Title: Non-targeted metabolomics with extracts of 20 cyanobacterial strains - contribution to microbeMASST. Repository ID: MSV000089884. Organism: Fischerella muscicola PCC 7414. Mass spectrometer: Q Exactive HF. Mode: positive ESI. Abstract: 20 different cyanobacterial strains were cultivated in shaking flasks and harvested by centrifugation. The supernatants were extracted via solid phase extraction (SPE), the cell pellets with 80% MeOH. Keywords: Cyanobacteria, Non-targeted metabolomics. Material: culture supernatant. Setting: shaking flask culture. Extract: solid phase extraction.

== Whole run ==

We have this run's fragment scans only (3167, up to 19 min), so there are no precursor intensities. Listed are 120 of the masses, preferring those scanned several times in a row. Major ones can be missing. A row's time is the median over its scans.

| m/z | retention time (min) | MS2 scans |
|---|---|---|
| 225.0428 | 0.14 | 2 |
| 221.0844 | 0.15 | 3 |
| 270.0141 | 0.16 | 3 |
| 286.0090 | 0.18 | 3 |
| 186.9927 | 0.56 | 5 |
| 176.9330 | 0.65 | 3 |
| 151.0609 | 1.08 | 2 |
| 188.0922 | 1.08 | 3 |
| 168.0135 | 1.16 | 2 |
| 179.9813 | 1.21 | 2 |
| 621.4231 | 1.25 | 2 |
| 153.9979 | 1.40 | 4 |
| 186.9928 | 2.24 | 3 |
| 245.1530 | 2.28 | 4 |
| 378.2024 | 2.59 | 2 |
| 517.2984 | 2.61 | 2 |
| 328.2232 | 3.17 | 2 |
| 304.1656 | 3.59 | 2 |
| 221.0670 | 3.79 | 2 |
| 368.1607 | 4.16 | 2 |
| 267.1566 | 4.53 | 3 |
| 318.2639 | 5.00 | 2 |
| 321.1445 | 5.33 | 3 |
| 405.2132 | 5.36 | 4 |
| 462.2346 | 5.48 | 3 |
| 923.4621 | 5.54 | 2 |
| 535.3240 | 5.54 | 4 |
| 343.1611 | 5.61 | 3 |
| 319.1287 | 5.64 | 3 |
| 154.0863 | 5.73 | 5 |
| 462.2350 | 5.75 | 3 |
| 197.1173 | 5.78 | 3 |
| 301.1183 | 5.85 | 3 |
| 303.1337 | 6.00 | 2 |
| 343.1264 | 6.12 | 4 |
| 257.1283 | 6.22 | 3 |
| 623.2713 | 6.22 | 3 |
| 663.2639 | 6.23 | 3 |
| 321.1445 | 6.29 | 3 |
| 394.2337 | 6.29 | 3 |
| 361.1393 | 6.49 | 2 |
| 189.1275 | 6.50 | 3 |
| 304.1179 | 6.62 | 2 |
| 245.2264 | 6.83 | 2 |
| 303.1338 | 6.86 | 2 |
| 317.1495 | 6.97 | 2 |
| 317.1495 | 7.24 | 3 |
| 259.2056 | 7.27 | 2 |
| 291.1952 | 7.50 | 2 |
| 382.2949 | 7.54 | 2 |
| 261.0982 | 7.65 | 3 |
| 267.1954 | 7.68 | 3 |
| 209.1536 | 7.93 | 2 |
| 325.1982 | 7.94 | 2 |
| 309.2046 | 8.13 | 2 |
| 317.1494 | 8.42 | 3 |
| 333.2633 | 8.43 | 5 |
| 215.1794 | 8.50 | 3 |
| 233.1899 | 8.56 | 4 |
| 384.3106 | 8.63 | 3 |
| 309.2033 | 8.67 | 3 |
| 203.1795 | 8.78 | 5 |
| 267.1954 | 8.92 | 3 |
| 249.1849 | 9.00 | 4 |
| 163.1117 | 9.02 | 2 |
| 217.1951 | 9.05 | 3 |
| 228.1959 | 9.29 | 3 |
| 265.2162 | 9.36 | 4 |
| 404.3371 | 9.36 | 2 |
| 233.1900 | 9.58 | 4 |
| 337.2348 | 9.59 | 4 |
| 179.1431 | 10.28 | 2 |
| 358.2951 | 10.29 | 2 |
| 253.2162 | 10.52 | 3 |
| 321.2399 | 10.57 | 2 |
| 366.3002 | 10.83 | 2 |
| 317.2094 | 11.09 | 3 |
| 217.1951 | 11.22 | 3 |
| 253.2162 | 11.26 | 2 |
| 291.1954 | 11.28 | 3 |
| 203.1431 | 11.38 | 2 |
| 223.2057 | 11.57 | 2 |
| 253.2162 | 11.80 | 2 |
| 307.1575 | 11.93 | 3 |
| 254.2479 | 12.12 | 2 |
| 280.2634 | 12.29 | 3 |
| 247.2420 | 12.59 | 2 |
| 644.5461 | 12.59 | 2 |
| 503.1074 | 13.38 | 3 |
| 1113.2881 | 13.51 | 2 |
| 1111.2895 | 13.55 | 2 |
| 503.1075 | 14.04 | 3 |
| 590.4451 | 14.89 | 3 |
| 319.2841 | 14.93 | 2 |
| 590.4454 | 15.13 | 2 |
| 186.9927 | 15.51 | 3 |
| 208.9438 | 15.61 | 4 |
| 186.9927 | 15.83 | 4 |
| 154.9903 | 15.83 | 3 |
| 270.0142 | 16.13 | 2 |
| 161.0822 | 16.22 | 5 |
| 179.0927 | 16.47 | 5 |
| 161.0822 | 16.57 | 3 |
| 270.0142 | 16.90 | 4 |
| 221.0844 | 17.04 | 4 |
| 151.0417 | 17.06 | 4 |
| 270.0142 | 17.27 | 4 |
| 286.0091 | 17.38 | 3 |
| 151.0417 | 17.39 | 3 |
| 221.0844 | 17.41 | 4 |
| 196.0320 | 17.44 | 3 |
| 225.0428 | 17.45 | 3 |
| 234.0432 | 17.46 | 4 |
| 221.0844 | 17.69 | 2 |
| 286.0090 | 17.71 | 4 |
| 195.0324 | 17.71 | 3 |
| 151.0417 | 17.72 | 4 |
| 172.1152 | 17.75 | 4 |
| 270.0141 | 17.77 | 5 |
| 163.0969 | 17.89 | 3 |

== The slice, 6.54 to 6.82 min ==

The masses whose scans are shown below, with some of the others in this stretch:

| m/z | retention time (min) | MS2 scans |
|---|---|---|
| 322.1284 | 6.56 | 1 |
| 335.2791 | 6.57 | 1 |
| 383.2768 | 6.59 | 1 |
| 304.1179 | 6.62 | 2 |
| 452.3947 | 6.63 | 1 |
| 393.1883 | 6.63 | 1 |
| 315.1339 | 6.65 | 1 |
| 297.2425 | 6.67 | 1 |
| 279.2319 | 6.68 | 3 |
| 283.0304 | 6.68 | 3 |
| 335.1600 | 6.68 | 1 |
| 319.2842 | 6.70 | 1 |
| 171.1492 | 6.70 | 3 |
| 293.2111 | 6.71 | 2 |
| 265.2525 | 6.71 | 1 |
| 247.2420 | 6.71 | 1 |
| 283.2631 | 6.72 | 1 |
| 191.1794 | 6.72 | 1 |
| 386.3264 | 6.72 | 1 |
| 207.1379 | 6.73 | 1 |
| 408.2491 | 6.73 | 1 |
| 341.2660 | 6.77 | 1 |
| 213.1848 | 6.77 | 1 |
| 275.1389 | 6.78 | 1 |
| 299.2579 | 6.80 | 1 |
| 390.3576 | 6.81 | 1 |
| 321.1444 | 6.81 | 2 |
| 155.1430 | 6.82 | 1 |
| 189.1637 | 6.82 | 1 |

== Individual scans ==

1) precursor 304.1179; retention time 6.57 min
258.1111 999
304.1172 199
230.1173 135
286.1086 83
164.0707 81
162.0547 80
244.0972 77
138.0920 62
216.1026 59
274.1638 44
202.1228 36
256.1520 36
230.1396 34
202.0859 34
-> Composition C16H18NO5+; not identified further.

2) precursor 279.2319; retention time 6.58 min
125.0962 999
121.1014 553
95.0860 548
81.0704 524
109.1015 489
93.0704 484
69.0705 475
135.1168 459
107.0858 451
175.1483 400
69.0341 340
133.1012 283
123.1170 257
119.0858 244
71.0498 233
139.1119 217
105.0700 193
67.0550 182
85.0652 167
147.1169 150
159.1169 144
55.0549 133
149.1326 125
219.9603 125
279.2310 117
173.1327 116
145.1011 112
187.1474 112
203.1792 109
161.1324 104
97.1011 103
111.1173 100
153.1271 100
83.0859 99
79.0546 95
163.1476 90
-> Composition C18H31O2+; not identified further. Estimated probability 1.00.
Annotated peaks: 279.2310 C18H31O2+ (precursor); 203.1792 C15H23+; 175.1483 C13H19+; 163.1476 C12H19+; 161.1324 C12H17+; 153.1271 C10H17O+; 149.1326 C11H17+; 147.1169 C11H15+; 145.1011 C11H13+; 139.1119 C9H15O+; 135.1168 C10H15+; 133.1012 C10H13+; 125.0962 C8H13O+; 123.1170 C9H15+; 121.1014 C9H13+; 119.0858 C9H11+; 111.1173 C8H15+; 109.1015 C8H13+; 107.0858 C8H11+; 105.0700 C8H9+; 97.1011 C7H13+; 95.0860 C7H11+; 93.0704 C7H9+; 85.0652 C5H9O+; 83.0859 C6H11+; 81.0704 C6H9+; 79.0546 C6H7+; 71.0498 C4H7O+; 69.0705 C5H9+; 69.0341 C4H5O+; 67.0550 C5H7+; 55.0549 C4H7+

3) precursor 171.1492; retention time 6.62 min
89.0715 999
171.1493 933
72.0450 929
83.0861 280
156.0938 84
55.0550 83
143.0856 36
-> C9H19N2O+; most likely C9H18N2O as [M+H]+. No structure assigned. Estimated probability 0.90.
Chance of each structure for C9H18N2O [M+H]+: 3-Cyclohexyl-1,1-dimethylurea, CN(C)C(=O)NC1CCCCC1 28%; none of these 72%
Annotated peaks: 171.1493 C9H19N2O+ (precursor); 89.0715 C3H9N2O+; 83.0861 C6H11+; 72.0450 C3H6NO+; 55.0550 C4H7+

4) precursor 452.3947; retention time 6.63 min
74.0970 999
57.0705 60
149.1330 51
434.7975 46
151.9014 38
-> Fragments with one fitting formula: 149.1330 C11H17+, 74.0970 C4H12N+, 57.0705 C4H9+. Formula: undetermined. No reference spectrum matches.

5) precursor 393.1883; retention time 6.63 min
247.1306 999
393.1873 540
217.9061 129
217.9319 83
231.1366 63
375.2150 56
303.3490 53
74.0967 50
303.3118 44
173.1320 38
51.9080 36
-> Best ion formula, uncertain: C19H30NaO7+. This scan alone may not settle the call. Estimated probability 0.74.
Annotated peaks: 393.1873 C19H30NaO7+ (precursor); 247.1306 C13H20NaO3+; 231.1366 C13H20NaO2+

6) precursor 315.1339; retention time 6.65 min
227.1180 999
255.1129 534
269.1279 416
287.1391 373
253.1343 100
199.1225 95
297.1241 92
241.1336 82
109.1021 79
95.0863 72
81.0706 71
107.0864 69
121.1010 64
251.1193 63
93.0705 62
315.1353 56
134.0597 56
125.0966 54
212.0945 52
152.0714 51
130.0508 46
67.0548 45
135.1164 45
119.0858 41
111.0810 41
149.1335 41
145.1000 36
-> C17H19N2O4+; most likely C17H18N2O4 as [M+H]+. No structure assigned. Estimated probability 0.78.
Chance of each structure for C17H18N2O4 [M+H]+: C=CC1=C(C)C(=O)NC1=Cc1[nH]c(C=O)c(CCC(=O)O)c1C 24%; C=CC1=C(C)C(=Cc2[nH]c(C=O)c(CCC(=O)O)c2C)NC1=O 6%; none of these 70%
Annotated peaks: 315.1353 C17H19N2O4+ (precursor); 297.1241 C17H17N2O3+; 287.1391 C16H19N2O3+; 255.1129 C15H15N2O2+; 253.1343 C16H17N2O+; 251.1193 C16H15N2O+; 241.1336 C15H17N2O+; 227.1180 C14H15N2O+; 152.0714 C8H10NO2+; 135.1164 C10H15+; 134.0597 C8H8NO+; 130.0508 C5H8NO3+; 125.0966 C8H13O+; 121.1010 C9H13+; 119.0858 C9H11+; 111.0810 C7H11O+; 109.1021 C8H13+; 107.0864 C8H11+; 95.0863 C7H11+; 93.0705 C7H9+; 81.0706 C6H9+; 67.0548 C5H7+

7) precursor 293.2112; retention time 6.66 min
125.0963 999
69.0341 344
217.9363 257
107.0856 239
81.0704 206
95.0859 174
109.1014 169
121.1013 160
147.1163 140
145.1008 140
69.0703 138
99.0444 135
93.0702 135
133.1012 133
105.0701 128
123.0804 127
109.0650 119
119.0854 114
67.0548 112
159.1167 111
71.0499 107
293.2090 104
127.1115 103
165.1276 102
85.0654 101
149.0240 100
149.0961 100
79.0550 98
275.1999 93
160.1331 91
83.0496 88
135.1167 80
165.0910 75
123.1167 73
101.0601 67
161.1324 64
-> Composition C18H29O3+; not identified further. Estimated probability 1.00.
Annotated peaks: 293.2090 C18H29O3+ (precursor); 165.1276 C11H17O+; 165.0910 C10H13O2+; 161.1324 C12H17+; 159.1167 C12H15+; 149.0961 C10H13O+; 147.1163 C11H15+; 145.1008 C11H13+; 135.1167 C10H15+; 133.1012 C10H13+; 127.1115 C8H15O+; 125.0963 C8H13O+; 123.1167 C9H15+; 123.0804 C8H11O+; 121.1013 C9H13+; 119.0854 C9H11+; 109.1014 C8H13+; 109.0650 C7H9O+; 107.0856 C8H11+; 105.0701 C8H9+; 101.0601 C5H9O2+; 99.0444 C5H7O2+; 95.0859 C7H11+; 93.0702 C7H9+; 85.0654 C5H9O+; 83.0496 C5H7O+; 81.0704 C6H9+; 79.0550 C6H7+; 71.0499 C4H7O+; 69.0703 C5H9+; 69.0341 C4H5O+; 67.0548 C5H7+

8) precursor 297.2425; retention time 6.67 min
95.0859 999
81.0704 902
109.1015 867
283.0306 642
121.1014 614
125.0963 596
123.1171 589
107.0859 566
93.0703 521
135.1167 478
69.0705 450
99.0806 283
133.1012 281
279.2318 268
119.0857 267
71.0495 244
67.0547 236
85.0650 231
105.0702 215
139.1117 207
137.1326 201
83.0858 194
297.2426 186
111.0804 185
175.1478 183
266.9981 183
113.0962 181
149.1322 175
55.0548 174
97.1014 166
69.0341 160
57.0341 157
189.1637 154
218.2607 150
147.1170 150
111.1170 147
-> Composition C18H33O3+; not identified further. Estimated probability 0.99.
Annotated peaks: 297.2426 C18H33O3+ (precursor); 279.2318 C18H31O2+; 149.1322 C11H17+; 147.1170 C11H15+; 139.1117 C9H15O+; 137.1326 C10H17+; 135.1167 C10H15+; 133.1012 C10H13+; 125.0963 C8H13O+; 123.1171 C9H15+; 121.1014 C9H13+; 119.0857 C9H11+; 113.0962 C7H13O+; 111.1170 C8H15+; 111.0804 C7H11O+; 109.1015 C8H13+; 107.0859 C8H11+; 105.0702 C8H9+; 99.0806 C6H11O+; 97.1014 C7H13+; 95.0859 C7H11+; 93.0703 C7H9+; 85.0650 C5H9O+; 83.0858 C6H11+; 81.0704 C6H9+; 71.0495 C4H7O+; 69.0705 C5H9+; 69.0341 C4H5O+; 67.0547 C5H7+; 57.0341 C3H5O+; 55.0548 C4H7+

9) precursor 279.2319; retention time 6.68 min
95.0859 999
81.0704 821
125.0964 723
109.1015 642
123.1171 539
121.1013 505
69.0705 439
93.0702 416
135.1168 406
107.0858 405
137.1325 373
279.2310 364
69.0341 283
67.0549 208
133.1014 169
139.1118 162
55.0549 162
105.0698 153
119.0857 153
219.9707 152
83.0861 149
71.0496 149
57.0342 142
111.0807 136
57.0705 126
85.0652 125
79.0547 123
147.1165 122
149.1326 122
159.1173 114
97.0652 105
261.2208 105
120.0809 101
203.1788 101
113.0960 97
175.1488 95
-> Formula only (level 4): ion C18H31O2+; adduct uncertain.
Annotated peaks: 279.2310 C18H31O2+ (precursor); 175.1488 C13H19+; 149.1326 C11H17+; 147.1165 C11H15+; 139.1118 C9H15O+; 137.1325 C10H17+; 135.1168 C10H15+; 133.1014 C10H13+; 125.0964 C8H13O+; 123.1171 C9H15+; 121.1013 C9H13+; 119.0857 C9H11+; 113.0960 C7H13O+; 111.0807 C7H11O+; 109.1015 C8H13+; 107.0858 C8H11+; 105.0698 C8H9+; 97.0652 C6H9O+; 95.0859 C7H11+; 93.0702 C7H9+; 85.0652 C5H9O+; 83.0861 C6H11+; 81.0704 C6H9+; 79.0547 C6H7+; 71.0496 C4H7O+; 69.0705 C5H9+; 69.0341 C4H5O+; 67.0549 C5H7+; 57.0705 C4H9+; 57.0342 C3H5O+; 55.0549 C4H7+

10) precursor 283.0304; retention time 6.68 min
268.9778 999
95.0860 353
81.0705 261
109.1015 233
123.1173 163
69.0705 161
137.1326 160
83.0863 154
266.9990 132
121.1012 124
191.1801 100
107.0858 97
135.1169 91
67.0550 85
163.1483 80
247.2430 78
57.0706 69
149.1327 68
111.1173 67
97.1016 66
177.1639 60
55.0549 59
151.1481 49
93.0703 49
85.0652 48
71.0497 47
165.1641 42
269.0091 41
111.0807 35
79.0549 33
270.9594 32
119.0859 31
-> Fragments with one fitting formula: 81.0705 C6H9+, 69.0705 C5H9+. Formula: undetermined. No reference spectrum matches.

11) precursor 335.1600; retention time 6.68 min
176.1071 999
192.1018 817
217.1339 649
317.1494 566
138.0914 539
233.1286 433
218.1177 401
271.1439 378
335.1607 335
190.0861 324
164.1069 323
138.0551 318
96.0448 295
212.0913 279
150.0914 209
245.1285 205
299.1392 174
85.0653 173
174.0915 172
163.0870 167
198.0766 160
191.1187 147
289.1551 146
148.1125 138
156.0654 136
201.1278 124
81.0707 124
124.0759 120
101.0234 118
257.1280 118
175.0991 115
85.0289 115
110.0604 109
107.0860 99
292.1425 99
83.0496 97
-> Composition C17H23N2O5+; not identified further. Estimated probability 0.97.
Annotated peaks: 335.1607 C17H23N2O5+ (precursor); 299.1392 C17H19N2O3+; 289.1551 C16H21N2O3+; 271.1439 C16H19N2O2+; 245.1285 C14H17N2O2+; 233.1286 C13H17N2O2+; 218.1177 C13H16NO2+; 217.1339 C13H17N2O+; 201.1278 C14H17O+; 198.0766 C9H12NO4+; 192.1018 C11H14NO2+; 191.1187 C11H15N2O+; 190.0861 C11H12NO2+; 176.1071 C11H14NO+; 175.0991 C11H13NO+•; 174.0915 C11H12NO+; 164.1069 C10H14NO+; 163.0870 C9H11N2O+; 156.0654 C7H10NO3+; 150.0914 C9H12NO+; 148.1125 C10H14N+; 138.0914 C8H12NO+; 138.0551 C7H8NO2+; 124.0759 C7H10NO+; 110.0604 C6H8NO+; 107.0860 C8H11+; 101.0234 C4H5O3+; 96.0448 C5H6NO+; 85.0653 C5H9O+; 85.0289 C4H5O2+; 83.0496 C5H7O+; 81.0707 C6H9+

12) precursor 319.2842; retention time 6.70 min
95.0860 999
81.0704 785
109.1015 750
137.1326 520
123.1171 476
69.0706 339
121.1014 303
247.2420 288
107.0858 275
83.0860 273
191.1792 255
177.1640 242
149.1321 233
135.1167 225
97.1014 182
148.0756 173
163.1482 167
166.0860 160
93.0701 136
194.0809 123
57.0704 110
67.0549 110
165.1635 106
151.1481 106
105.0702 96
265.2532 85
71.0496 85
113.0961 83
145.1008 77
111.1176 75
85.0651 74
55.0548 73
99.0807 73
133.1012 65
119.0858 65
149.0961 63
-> C18H39O4+; most likely C18H38O4 as [M+H]+. No structure assigned. Estimated probability 0.91.
Annotated peaks: 265.2532 C18H33O+; 247.2420 C18H31+; 165.1635 C12H21+; 163.1482 C12H19+; 151.1481 C11H19+; 149.1321 C11H17+; 137.1326 C10H17+; 135.1167 C10H15+; 133.1012 C10H13+; 123.1171 C9H15+; 121.1014 C9H13+; 119.0858 C9H11+; 113.0961 C7H13O+; 111.1176 C8H15+; 109.1015 C8H13+; 107.0858 C8H11+; 105.0702 C8H9+; 99.0807 C6H11O+; 97.1014 C7H13+; 95.0860 C7H11+; 93.0701 C7H9+; 85.0651 C5H9O+; 83.0860 C6H11+; 81.0704 C6H9+; 71.0496 C4H7O+; 69.0706 C5H9+; 67.0549 C5H7+; 57.0704 C4H9+; 55.0548 C4H7+

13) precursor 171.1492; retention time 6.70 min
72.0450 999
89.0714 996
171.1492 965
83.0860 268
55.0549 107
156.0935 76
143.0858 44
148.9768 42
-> C9H19N2O+; most likely C9H18N2O as [M+H]+. No structure assigned. Estimated probability 0.90.
Chance of each structure for C9H18N2O [M+H]+: 3-Cyclohexyl-1,1-dimethylurea, CN(C)C(=O)NC1CCCCC1 28%; none of these 72%
Annotated peaks: 171.1492 C9H19N2O+ (precursor); 89.0714 C3H9N2O+; 83.0860 C6H11+; 72.0450 C3H6NO+; 55.0549 C4H7+

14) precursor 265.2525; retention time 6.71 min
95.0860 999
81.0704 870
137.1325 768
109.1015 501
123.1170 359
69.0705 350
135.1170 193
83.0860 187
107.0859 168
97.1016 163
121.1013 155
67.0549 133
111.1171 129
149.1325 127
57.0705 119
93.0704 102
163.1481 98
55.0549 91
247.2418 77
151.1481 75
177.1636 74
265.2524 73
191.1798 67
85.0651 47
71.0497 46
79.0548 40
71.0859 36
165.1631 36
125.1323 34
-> Composition C18H33O+; not identified further. Estimated probability 1.00.
Annotated peaks: 265.2524 C18H33O+ (precursor); 247.2418 C18H31+; 191.1798 C14H23+; 177.1636 C13H21+; 163.1481 C12H19+; 151.1481 C11H19+; 149.1325 C11H17+; 137.1325 C10H17+; 135.1170 C10H15+; 123.1170 C9H15+; 121.1013 C9H13+; 111.1171 C8H15+; 109.1015 C8H13+; 107.0859 C8H11+; 97.1016 C7H13+; 95.0860 C7H11+; 93.0704 C7H9+; 85.0651 C5H9O+; 83.0860 C6H11+; 81.0704 C6H9+; 79.0548 C6H7+; 71.0497 C4H7O+; 69.0705 C5H9+; 67.0549 C5H7+; 57.0705 C4H9+; 55.0549 C4H7+

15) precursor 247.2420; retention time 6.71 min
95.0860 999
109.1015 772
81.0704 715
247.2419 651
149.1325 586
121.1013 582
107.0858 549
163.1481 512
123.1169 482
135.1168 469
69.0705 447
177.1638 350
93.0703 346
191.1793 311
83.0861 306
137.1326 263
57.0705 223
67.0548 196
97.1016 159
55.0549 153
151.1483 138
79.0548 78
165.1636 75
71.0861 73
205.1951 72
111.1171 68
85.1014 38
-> Composition C18H31+; not identified further. Estimated probability 1.00.
Annotated peaks: 247.2419 C18H31+ (precursor); 205.1951 C15H25+; 191.1793 C14H23+; 177.1638 C13H21+; 165.1636 C12H21+; 163.1481 C12H19+; 151.1483 C11H19+; 149.1325 C11H17+; 137.1326 C10H17+; 135.1168 C10H15+; 123.1169 C9H15+; 121.1013 C9H13+; 111.1171 C8H15+; 109.1015 C8H13+; 107.0858 C8H11+; 97.1016 C7H13+; 95.0860 C7H11+; 93.0703 C7H9+; 83.0861 C6H11+; 81.0704 C6H9+; 79.0548 C6H7+; 71.0861 C5H11+; 69.0705 C5H9+; 67.0548 C5H7+; 57.0705 C4H9+; 55.0549 C4H7+

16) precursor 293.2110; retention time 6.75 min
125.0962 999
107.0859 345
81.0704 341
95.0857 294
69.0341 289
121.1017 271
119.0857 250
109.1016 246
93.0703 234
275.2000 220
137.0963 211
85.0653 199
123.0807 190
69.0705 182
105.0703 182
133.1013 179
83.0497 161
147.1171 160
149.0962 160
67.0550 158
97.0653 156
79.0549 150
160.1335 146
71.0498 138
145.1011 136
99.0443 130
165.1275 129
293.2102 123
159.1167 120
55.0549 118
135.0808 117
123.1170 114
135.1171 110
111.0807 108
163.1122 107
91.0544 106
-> Composition C18H29O3+; not identified further. Estimated probability 1.00.
Annotated peaks: 293.2102 C18H29O3+ (precursor); 165.1275 C11H17O+; 163.1122 C11H15O+; 159.1167 C12H15+; 149.0962 C10H13O+; 147.1171 C11H15+; 145.1011 C11H13+; 137.0963 C9H13O+; 135.1171 C10H15+; 135.0808 C9H11O+; 133.1013 C10H13+; 125.0962 C8H13O+; 123.1170 C9H15+; 123.0807 C8H11O+; 121.1017 C9H13+; 119.0857 C9H11+; 111.0807 C7H11O+; 109.1016 C8H13+; 107.0859 C8H11+; 105.0703 C8H9+; 99.0443 C5H7O2+; 97.0653 C6H9O+; 95.0857 C7H11+; 93.0703 C7H9+; 91.0544 C7H7+; 85.0653 C5H9O+; 83.0497 C5H7O+; 81.0704 C6H9+; 79.0549 C6H7+; 71.0498 C4H7O+; 69.0705 C5H9+; 69.0341 C4H5O+; 67.0550 C5H7+; 55.0549 C4H7+

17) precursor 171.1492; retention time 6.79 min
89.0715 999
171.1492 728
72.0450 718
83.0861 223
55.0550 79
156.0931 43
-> C9H19N2O+; most likely C9H18N2O as [M+H]+. No structure assigned. Estimated probability 0.90.
Chance of each structure for C9H18N2O [M+H]+: 3-Cyclohexyl-1,1-dimethylurea, CN(C)C(=O)NC1CCCCC1 28%; none of these 72%
Annotated peaks: 171.1492 C9H19N2O+ (precursor); 89.0715 C3H9N2O+; 83.0861 C6H11+; 72.0450 C3H6NO+; 55.0550 C4H7+

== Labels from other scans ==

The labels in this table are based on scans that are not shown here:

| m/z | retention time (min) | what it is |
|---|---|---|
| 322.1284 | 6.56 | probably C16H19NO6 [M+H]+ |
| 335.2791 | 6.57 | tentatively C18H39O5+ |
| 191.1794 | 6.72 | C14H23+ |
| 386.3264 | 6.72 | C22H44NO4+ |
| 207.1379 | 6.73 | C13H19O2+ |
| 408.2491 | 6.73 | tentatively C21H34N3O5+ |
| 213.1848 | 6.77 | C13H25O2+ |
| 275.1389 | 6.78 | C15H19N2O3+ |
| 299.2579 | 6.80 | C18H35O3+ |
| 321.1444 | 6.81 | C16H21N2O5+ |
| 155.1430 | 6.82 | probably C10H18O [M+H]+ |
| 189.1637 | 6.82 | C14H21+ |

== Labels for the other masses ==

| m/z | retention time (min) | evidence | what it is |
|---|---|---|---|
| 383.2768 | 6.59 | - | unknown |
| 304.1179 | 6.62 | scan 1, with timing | probably [M+H-H2O]+ of the molecule that gives 322.1284 (C16H19NO6) |
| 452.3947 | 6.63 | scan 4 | unknown |
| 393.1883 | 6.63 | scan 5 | tentatively C19H30NaO7+ |
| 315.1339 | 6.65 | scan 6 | probably C17H18N2O4 [M+H]+ |
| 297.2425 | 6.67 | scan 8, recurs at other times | C18H33O3+ (perhaps background, or a peak's tail) |
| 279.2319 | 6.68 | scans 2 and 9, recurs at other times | C18H31O2+ (perhaps background, or a peak's tail) |
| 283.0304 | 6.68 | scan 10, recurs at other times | unknown (perhaps background, or a peak's tail) |
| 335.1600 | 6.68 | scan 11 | C17H23N2O5+ |
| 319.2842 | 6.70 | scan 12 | probably C18H38O4 [M+H]+ |
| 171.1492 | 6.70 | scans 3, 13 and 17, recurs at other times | probably C9H18N2O [M+H]+ (perhaps background, or a peak's tail) |
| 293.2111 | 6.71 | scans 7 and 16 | C18H29O3+ |
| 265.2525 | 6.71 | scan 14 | C18H33O+ |
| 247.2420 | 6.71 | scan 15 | C18H31+ |
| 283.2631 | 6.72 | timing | probably [M+H-2H2O]+ of the molecule that gives 319.2842 (C18H38O4) |
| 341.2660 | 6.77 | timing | probably [M+Na]+ of the molecule that gives 319.2842 (C18H38O4) |
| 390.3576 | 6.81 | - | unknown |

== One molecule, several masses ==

- At 6.56 min, 2 masses probably come from one molecule, C16H19NO6: 322.1284 [M+H]+ and 304.1179 [M+H-H2O]+.
- At 6.70 min, 3 masses probably come from one molecule, C18H38O4: 319.2842 [M+H]+, 341.2660 [M+Na]+ and 283.2631 [M+H-2H2O]+.